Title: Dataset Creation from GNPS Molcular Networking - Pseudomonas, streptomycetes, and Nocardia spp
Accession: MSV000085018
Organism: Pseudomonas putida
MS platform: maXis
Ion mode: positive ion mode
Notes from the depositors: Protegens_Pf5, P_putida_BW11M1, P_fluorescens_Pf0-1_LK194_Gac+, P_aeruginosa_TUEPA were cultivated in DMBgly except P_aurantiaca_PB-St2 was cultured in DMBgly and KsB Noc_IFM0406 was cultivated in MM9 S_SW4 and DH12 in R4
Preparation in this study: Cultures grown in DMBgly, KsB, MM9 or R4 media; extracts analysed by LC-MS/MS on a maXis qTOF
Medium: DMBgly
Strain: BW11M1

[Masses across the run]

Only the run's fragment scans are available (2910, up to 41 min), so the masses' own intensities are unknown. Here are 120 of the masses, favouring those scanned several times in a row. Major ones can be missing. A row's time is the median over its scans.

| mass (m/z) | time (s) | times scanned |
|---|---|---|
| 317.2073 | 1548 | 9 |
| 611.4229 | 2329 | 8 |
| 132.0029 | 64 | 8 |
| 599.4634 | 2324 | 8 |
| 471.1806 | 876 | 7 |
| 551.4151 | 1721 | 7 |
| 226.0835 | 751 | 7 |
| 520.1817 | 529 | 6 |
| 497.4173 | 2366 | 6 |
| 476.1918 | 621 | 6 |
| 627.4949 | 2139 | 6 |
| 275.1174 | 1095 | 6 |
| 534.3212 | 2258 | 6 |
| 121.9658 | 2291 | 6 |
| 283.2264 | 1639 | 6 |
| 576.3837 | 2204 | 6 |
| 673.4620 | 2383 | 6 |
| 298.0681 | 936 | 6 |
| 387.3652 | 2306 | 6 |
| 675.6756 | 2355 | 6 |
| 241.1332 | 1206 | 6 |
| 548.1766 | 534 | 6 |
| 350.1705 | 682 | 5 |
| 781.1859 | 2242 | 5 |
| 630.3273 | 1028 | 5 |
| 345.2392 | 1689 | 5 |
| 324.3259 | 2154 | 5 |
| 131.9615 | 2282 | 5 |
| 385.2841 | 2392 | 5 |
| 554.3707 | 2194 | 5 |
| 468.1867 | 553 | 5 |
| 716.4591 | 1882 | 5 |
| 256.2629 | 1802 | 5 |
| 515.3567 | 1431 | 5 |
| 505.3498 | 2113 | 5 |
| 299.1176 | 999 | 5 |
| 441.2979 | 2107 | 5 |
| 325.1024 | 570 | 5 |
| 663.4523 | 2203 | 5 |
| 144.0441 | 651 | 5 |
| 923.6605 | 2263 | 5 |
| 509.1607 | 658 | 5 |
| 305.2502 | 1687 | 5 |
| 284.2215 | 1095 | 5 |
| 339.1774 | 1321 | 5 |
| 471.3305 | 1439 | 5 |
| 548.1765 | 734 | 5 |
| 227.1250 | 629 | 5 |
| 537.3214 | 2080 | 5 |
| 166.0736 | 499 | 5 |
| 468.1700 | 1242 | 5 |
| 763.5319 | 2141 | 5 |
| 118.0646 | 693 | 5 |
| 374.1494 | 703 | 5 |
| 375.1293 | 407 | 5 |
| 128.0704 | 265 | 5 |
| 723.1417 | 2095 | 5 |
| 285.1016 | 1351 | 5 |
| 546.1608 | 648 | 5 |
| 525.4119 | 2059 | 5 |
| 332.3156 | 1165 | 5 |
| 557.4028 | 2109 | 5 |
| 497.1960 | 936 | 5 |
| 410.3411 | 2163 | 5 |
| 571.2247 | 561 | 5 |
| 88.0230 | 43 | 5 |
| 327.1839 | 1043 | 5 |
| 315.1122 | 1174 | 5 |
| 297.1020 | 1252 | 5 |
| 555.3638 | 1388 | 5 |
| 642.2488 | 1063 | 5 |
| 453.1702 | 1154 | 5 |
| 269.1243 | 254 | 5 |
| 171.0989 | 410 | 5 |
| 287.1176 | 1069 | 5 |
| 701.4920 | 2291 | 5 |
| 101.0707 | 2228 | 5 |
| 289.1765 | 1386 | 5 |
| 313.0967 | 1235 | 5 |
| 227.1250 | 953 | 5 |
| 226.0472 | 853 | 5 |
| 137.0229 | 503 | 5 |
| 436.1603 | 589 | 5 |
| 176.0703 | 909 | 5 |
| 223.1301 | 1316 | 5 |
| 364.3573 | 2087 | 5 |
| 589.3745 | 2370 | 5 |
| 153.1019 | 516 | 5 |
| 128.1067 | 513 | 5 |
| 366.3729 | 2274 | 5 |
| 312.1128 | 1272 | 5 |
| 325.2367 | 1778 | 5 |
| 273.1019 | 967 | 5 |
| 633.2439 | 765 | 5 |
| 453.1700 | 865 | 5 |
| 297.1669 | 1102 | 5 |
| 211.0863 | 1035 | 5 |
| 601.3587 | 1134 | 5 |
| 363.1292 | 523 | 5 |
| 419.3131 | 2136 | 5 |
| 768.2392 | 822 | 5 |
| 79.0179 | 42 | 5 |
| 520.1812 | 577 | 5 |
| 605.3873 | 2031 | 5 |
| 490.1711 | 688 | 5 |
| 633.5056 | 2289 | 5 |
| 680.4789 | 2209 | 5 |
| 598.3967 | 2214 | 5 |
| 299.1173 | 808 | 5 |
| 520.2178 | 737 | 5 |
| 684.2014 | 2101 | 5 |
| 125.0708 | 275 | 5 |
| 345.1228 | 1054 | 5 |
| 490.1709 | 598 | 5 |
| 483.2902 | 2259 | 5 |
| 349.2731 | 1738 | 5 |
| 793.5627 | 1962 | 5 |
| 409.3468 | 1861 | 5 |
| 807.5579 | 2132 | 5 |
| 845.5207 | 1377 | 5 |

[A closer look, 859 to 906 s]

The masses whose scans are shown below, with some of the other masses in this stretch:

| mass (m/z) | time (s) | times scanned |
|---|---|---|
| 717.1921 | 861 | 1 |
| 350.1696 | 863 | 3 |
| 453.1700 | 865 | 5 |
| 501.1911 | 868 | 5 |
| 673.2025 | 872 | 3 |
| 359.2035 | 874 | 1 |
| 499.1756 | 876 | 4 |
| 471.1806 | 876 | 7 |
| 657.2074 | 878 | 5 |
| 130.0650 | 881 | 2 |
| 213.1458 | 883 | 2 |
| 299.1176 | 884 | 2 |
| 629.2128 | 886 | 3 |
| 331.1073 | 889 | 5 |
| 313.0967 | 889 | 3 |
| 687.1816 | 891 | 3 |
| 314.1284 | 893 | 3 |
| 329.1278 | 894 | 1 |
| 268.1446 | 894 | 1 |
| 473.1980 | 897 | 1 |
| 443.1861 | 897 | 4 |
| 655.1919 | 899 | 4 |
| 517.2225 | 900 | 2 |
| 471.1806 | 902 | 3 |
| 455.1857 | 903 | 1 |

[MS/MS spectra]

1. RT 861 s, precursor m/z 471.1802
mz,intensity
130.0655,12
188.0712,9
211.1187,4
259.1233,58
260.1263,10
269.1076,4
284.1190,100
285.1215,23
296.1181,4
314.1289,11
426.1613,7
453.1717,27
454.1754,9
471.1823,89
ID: Ion C30H23N4O2+, likely [M+H]+ of C30H22N4O2; structure open.
Fragment ions: 130.0655 = C9H8N+; 188.0712 = C11H10NO2+; 259.1233 = C18H15N2+; 269.1076 = C19H13N2+; 284.1190 = C19H14N3+; 296.1181 = C20H14N3+; 314.1289 = C20H16N3O+; 426.1613 = C29H20N3O+ (loss of CH3NO); 453.1717 = C30H21N4O+ (loss of H2O); 471.1823 = C30H23N4O2+ (precursor)

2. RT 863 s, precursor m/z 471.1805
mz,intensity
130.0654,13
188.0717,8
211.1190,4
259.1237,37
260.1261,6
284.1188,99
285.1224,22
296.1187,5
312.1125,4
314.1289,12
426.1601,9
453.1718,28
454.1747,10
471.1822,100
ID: Ion C30H23N4O2+, likely [M+H]+ of C30H22N4O2; structure open.
Fragment ions: 130.0654 = C9H8N+; 188.0717 = C11H10NO2+; 259.1237 = C18H15N2+; 284.1188 = C19H14N3+; 296.1187 = C20H14N3+; 314.1289 = C20H16N3O+; 426.1601 = C29H20N3O+ (loss of CH3NO); 453.1718 = C30H21N4O+ (loss of H2O); 471.1822 = C30H23N4O2+ (precursor)

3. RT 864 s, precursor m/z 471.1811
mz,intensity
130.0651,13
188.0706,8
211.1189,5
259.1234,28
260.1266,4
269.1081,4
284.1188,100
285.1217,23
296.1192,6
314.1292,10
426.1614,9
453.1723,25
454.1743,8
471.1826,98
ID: Ion C30H23N4O2+, likely [M+H]+ of C30H22N4O2; structure open.
Fragment ions: 130.0651 = C9H8N+; 188.0706 = C11H10NO2+; 259.1234 = C18H15N2+; 269.1081 = C19H13N2+; 284.1188 = C19H14N3+; 296.1192 = C20H14N3+; 314.1292 = C20H16N3O+; 426.1614 = C29H20N3O+ (loss of CH3NO); 453.1723 = C30H21N4O+ (loss of H2O); 471.1826 = C30H23N4O2+ (precursor)

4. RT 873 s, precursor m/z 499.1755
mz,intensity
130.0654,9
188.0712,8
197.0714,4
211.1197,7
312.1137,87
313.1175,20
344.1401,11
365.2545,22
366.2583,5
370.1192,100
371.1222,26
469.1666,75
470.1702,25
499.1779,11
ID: Mass differences fit CH2O to 469.1666. Fragments with one fitting formula: 130.0654 C9H8N+.

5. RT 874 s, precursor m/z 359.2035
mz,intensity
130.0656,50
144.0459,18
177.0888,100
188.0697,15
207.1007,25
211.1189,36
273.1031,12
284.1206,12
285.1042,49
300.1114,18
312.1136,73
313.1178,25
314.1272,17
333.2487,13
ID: The ion is C14H27N6O5+. This scan alone may not settle the call.

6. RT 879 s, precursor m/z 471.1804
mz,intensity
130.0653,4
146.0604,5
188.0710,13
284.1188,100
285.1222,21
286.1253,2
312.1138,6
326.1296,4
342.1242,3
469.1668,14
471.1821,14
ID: Not annotated.

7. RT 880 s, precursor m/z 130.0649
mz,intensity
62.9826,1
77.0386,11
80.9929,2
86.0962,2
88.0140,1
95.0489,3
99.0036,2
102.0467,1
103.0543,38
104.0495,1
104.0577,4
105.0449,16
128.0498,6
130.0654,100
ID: The ion is C9H8N+.
Fragment ions: 77.0386 = C6H5+ (loss of C3H3N); 103.0543 = C8H7+ (loss of HCN); 130.0654 = C9H8N+ (precursor)

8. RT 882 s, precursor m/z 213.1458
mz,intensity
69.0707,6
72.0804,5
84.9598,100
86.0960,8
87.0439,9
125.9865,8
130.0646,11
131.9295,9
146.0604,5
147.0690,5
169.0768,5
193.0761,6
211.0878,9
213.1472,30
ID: Not annotated.

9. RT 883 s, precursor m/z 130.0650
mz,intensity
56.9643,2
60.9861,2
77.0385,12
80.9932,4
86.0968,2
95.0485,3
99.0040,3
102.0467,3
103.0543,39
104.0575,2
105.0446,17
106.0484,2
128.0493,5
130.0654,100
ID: The ion is C9H8N+.
Fragment ions: 77.0385 = C6H5+ (loss of C3H3N); 103.0543 = C8H7+ (loss of HCN); 130.0654 = C9H8N+ (precursor)

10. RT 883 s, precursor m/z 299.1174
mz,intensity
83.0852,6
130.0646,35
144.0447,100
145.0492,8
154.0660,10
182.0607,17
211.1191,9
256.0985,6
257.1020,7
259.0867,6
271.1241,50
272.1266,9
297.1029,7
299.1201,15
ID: Tentative composition C20H15N2O+.
Fragment ions: 130.0646 = C9H8N+; 144.0447 = C9H6NO+; 154.0660 = C11H8N+; 182.0607 = C12H8NO+; 259.0867 = C17H11N2O+ (loss of C3H4); 271.1241 = C19H15N2+ (loss of CO); 299.1201 = C20H15N2O+ (precursor)

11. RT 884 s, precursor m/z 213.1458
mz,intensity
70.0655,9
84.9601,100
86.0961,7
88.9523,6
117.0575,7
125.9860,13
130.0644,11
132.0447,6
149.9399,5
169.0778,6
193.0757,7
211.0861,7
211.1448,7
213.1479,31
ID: No confident match or formula.

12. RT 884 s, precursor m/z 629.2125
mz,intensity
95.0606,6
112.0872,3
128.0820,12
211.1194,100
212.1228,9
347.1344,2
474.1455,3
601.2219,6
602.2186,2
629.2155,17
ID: Fragments with one fitting formula: 128.0820 C5H10N3O+, 95.0606 C5H7N2+.

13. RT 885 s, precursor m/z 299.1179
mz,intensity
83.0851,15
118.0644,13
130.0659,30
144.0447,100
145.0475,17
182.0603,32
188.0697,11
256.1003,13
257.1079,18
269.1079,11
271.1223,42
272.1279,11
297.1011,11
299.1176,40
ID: Tentative composition C20H15N2O+.
Fragment ions: 118.0644 = C8H8N+; 130.0659 = C9H8N+; 144.0447 = C9H6NO+; 182.0603 = C12H8NO+; 256.1003 = C18H12N2+•; 257.1079 = C18H13N2+ (loss of C2H2O); 269.1079 = C19H13N2+ (loss of CH2O); 299.1176 = C20H15N2O+ (precursor)

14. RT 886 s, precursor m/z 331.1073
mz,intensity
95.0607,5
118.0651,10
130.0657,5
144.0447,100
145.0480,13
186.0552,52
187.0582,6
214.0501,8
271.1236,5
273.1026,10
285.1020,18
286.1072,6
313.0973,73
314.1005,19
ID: Ion C20H15N2O3+, likely [M+H]+ of C20H14N2O3; structure open. Class: Indoles and derivatives.
Fragment ions: 95.0607 = C5H7N2+; 118.0651 = C8H8N+; 130.0657 = C9H8N+; 144.0447 = C9H6NO+; 186.0552 = C11H8NO2+; 214.0501 = C12H8NO3+; 273.1026 = C18H13N2O+ (loss of C2H2O2); 285.1020 = C19H13N2O+ (loss of CH2O2); 313.0973 = C20H13N2O2+ (loss of H2O)

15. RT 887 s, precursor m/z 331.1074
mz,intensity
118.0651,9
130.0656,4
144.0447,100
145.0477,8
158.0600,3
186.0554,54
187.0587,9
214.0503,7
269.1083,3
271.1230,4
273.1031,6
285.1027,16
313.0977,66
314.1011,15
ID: Ion C20H15N2O3+, likely [M+H]+ of C20H14N2O3; structure open.
Fragment ions: 118.0651 = C8H8N+; 130.0656 = C9H8N+; 144.0447 = C9H6NO+; 186.0554 = C11H8NO2+; 214.0503 = C12H8NO3+; 273.1031 = C18H13N2O+ (loss of C2H2O2); 285.1027 = C19H13N2O+ (loss of CH2O2); 313.0977 = C20H13N2O2+ (loss of H2O)

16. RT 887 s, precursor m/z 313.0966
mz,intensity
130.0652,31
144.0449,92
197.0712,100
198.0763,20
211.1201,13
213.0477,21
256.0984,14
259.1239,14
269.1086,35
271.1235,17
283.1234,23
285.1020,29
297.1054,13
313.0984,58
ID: Appears at about the same time as scan 14, and the two masses fit one molecule, C20H14N2O3, as [M+H]+ there and [M+H-H2O]+ here. That would make the ion C20H13N2O2+.
Fragment ions: 144.0449 = C9H6NO+; 197.0712 = C12H9N2O+; 269.1086 = C19H13N2+ (loss of CO2); 285.1020 = C19H13N2O+ (loss of CO); 313.0984 = C20H13N2O2+ (precursor)

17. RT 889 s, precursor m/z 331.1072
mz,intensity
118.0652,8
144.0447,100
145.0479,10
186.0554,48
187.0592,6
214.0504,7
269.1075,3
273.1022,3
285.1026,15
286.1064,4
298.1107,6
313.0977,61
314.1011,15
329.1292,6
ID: Ion C20H15N2O3+, likely [M+H]+ of C20H14N2O3; structure open. Class: Indoles and derivatives.
Fragment ions: 118.0652 = C8H8N+; 144.0447 = C9H6NO+; 186.0554 = C11H8NO2+; 214.0504 = C12H8NO3+; 285.1026 = C19H13N2O+ (loss of CH2O2); 313.0977 = C20H13N2O2+ (loss of H2O)

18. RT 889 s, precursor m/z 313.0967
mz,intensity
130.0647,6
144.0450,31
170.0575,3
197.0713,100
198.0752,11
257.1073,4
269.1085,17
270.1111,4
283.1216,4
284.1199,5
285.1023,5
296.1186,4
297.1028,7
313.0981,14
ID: Comes out with scan 14, and together they fit one molecule, C20H14N2O3, as [M+H]+ there and [M+H-H2O]+ here. That would make the ion C20H13N2O2+.
Fragment ions: 144.0450 = C9H6NO+; 197.0713 = C12H9N2O+; 269.1085 = C19H13N2+ (loss of CO2); 285.1023 = C19H13N2O+ (loss of CO); 313.0981 = C20H13N2O2+ (precursor)

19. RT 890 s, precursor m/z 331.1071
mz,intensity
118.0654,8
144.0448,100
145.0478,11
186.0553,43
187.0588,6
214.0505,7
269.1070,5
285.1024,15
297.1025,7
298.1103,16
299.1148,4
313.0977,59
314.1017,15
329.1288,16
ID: Ion C20H15N2O3+, likely [M+H]+ of C20H14N2O3; structure open. Class: Indoles and derivatives.
Fragment ions: 118.0654 = C8H8N+; 144.0448 = C9H6NO+; 186.0553 = C11H8NO2+; 214.0505 = C12H8NO3+; 269.1070 = C19H13N2+ (loss of CH2O3); 285.1024 = C19H13N2O+ (loss of CH2O2); 313.0977 = C20H13N2O2+ (loss of H2O)

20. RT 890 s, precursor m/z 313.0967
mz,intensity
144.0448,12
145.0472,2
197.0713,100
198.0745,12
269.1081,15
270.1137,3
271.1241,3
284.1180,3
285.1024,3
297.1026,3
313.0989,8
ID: Comes out with scan 14, and together they fit one molecule, C20H14N2O3, as [M+H]+ there and [M+H-H2O]+ here. That would make the ion C20H13N2O2+.
Fragment ions: 144.0448 = C9H6NO+; 197.0713 = C12H9N2O+; 269.1081 = C19H13N2+ (loss of CO2); 313.0989 = C20H13N2O2+ (precursor)

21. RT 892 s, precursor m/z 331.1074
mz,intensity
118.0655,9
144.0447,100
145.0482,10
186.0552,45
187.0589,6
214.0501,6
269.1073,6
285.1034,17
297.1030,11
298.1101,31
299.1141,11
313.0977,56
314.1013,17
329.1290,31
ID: Ion C20H15N2O3+, likely [M+H]+ of C20H14N2O3; structure open.
Fragment ions: 118.0655 = C8H8N+; 144.0447 = C9H6NO+; 186.0552 = C11H8NO2+; 214.0501 = C12H8NO3+; 269.1073 = C19H13N2+ (loss of CH2O3); 285.1034 = C19H13N2O+ (loss of CH2O2); 313.0977 = C20H13N2O2+ (loss of H2O)

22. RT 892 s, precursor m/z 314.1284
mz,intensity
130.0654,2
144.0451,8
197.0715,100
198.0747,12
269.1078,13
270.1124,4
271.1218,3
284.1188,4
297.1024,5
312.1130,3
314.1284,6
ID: Ion C20H16N3O+, likely [M+H]+ of C20H15N3O; structure open. Class: Indoles and derivatives.
Fragment ions: 144.0451 = C9H6NO+; 197.0715 = C12H9N2O+; 269.1078 = C19H13N2+ (loss of CH3NO); 284.1188 = C19H14N3+ (loss of CH2O); 297.1024 = C20H13N2O+ (loss of NH3); 314.1284 = C20H16N3O+ (precursor)
Ranked candidates for C20H15N3O [M+H]+: 3,4-bis(1H-indol-3-yl)-1,2-dihydropyrrol-5-one, O=C1NCC(c2c[nH]c3ccccc23)=C1c1c[nH]c2ccccc12 (0.10); 2,4-bis(1H-indol-3-yl)-1,2-dihydropyrrol-5-one, O=C1NC(c2c[nH]c3ccccc23)C=C1c1c[nH]c2ccccc12 (0.06); O=C1NCC2=C1c1c([nH]c3ccccc13)C1Cc3ccccc3N21 (0.04); other (0.80)

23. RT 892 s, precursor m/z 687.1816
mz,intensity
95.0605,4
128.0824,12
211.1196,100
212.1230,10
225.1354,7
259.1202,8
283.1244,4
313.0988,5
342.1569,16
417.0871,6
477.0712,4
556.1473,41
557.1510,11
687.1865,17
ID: Ion C25H29F2N8O13+; neutral C25H28F2N8O13, RDBE 15; structure open.
Fragment ions: 95.0605 = C5H7N2+; 128.0824 = C5H10N3O+; 687.1865 = C25H29F2N8O13+ (precursor)

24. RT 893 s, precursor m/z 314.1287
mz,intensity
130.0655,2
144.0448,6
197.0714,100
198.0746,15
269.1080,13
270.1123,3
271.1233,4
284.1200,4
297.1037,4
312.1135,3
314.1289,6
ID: Ion C20H16N3O+, likely [M+H]+ of C20H15N3O; structure open.
Fragment ions: 144.0448 = C9H6NO+; 197.0714 = C12H9N2O+; 269.1080 = C19H13N2+ (loss of CH3NO); 297.1037 = C20H13N2O+ (loss of NH3); 314.1289 = C20H16N3O+ (precursor)
Ranked candidates for C20H15N3O [M+H]+: 3,4-bis(1H-indol-3-yl)-1,2-dihydropyrrol-5-one, O=C1NCC(c2c[nH]c3ccccc23)=C1c1c[nH]c2ccccc12 (0.10); 2,4-bis(1H-indol-3-yl)-1,2-dihydropyrrol-5-one, O=C1NC(c2c[nH]c3ccccc23)C=C1c1c[nH]c2ccccc12 (0.06); O=C1NCC2=C1c1c([nH]c3ccccc13)C1Cc3ccccc3N21 (0.04); other (0.80)

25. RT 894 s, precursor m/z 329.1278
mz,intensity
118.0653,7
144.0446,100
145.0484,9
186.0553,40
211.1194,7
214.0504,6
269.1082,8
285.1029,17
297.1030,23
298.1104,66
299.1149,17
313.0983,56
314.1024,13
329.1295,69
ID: Ion C21H17N2O2+, likely [M+H]+ of C21H16N2O2; structure open.
Fragment ions: 118.0653 = C8H8N+; 144.0446 = C9H6NO+; 186.0553 = C11H8NO2+; 269.1082 = C19H13N2+ (loss of C2H4O2); 285.1029 = C19H13N2O+ (loss of C2H4O); 297.1030 = C20H13N2O+ (loss of CH4O); 298.1104 = C20H14N2O+•; 313.0983 = C20H13N2O2+ (loss of CH4); 329.1295 = C21H17N2O2+ (precursor)

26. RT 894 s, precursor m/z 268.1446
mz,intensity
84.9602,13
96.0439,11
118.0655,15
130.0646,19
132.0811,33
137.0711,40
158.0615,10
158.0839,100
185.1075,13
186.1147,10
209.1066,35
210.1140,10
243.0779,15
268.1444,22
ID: Fragments with one fitting formula: 137.0711 C7H9N2O+, 132.0811 C9H10N+, 118.0655 C8H8N+.

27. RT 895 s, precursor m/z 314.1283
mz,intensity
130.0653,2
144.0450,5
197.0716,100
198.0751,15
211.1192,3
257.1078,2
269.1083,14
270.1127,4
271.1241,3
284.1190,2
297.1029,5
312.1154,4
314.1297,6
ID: Ion C20H16N3O+, likely [M+H]+ of C20H15N3O; structure open. Class: Indoles and derivatives.
Fragment ions: 144.0450 = C9H6NO+; 197.0716 = C12H9N2O+; 269.1083 = C19H13N2+ (loss of CH3NO); 297.1029 = C20H13N2O+ (loss of NH3); 314.1297 = C20H16N3O+ (precursor)
Ranked candidates for C20H15N3O [M+H]+: 3,4-bis(1H-indol-3-yl)-1,2-dihydropyrrol-5-one, O=C1NCC(c2c[nH]c3ccccc23)=C1c1c[nH]c2ccccc12 (0.10); 2,4-bis(1H-indol-3-yl)-1,2-dihydropyrrol-5-one, O=C1NC(c2c[nH]c3ccccc23)C=C1c1c[nH]c2ccccc12 (0.06); O=C1NCC2=C1c1c([nH]c3ccccc13)C1Cc3ccccc3N21 (0.04); other (0.80)

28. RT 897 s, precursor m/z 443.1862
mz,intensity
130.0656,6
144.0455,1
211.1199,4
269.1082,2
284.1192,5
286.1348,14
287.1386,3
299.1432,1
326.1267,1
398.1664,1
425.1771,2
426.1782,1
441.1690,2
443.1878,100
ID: Mass differences fit H2O to 425.1771. Fragments with one fitting formula: 130.0656 C9H8N+.

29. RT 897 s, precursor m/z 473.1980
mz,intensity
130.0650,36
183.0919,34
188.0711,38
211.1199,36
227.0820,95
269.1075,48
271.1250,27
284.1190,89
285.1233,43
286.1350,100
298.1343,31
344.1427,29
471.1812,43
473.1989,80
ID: Fragments with one fitting formula: 130.0650 C9H8N+.

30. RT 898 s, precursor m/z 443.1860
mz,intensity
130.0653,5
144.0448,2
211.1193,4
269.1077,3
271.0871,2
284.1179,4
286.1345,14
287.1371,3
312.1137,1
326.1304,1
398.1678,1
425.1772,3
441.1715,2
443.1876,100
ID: Mass differences fit H2O to 425.1772. Fragments with one fitting formula: 130.0653 C9H8N+.

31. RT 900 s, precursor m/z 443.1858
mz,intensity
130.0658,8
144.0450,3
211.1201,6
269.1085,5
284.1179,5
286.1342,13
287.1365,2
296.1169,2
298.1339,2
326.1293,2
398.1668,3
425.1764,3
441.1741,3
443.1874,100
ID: Mass differences fit H2O to 425.1764, CH3NO to 398.1668. Fragments with one fitting formula: 130.0658 C9H8N+.

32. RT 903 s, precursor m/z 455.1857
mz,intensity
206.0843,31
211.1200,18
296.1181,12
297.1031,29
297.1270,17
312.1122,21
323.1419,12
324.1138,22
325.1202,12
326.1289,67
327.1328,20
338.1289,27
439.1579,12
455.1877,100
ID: Not annotated.

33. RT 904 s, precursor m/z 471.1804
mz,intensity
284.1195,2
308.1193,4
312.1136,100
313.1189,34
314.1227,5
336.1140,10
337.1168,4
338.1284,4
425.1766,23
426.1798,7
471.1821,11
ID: Mass differences fit CH2O2 to 425.1766.

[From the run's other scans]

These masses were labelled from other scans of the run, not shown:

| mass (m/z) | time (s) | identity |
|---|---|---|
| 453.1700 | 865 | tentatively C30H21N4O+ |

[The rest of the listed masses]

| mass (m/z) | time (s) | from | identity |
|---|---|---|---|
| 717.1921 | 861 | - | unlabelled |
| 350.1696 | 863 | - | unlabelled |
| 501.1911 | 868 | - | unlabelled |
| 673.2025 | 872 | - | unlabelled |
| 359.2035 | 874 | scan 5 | probably C14H27N6O5+ |
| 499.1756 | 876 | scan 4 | unlabelled |
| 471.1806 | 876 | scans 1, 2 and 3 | probably C30H22N4O2 [M+H]+ |
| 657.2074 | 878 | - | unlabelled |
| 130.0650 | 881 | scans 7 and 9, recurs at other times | C9H8N+ (perhaps background, or a peak's tail) |
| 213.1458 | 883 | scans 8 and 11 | unlabelled |
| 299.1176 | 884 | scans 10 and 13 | tentatively C20H15N2O+ |
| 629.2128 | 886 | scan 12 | unlabelled |
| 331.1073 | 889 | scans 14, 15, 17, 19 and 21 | probably C20H14N2O3 [M+H]+ |
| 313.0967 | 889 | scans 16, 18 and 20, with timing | probably [M+H-H2O]+ of the molecule that gives 331.1073 (C20H14N2O3) |
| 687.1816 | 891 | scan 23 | C25H29F2N8O13+ |
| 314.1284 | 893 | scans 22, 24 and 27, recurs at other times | probably C20H15N3O [M+H]+ (perhaps background, or a peak's tail) |
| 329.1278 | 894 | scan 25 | probably C21H16N2O2 [M+H]+ |
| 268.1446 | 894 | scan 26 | unlabelled |
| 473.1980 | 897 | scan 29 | unlabelled |
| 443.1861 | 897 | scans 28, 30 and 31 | unlabelled |
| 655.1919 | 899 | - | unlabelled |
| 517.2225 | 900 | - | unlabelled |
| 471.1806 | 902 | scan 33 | unlabelled |
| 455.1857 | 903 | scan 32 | unlabelled |

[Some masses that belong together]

- At 889 s, 2 masses probably come from one molecule, C20H14N2O3: 331.1073 [M+H]+ and 313.0967 [M+H-H2O]+.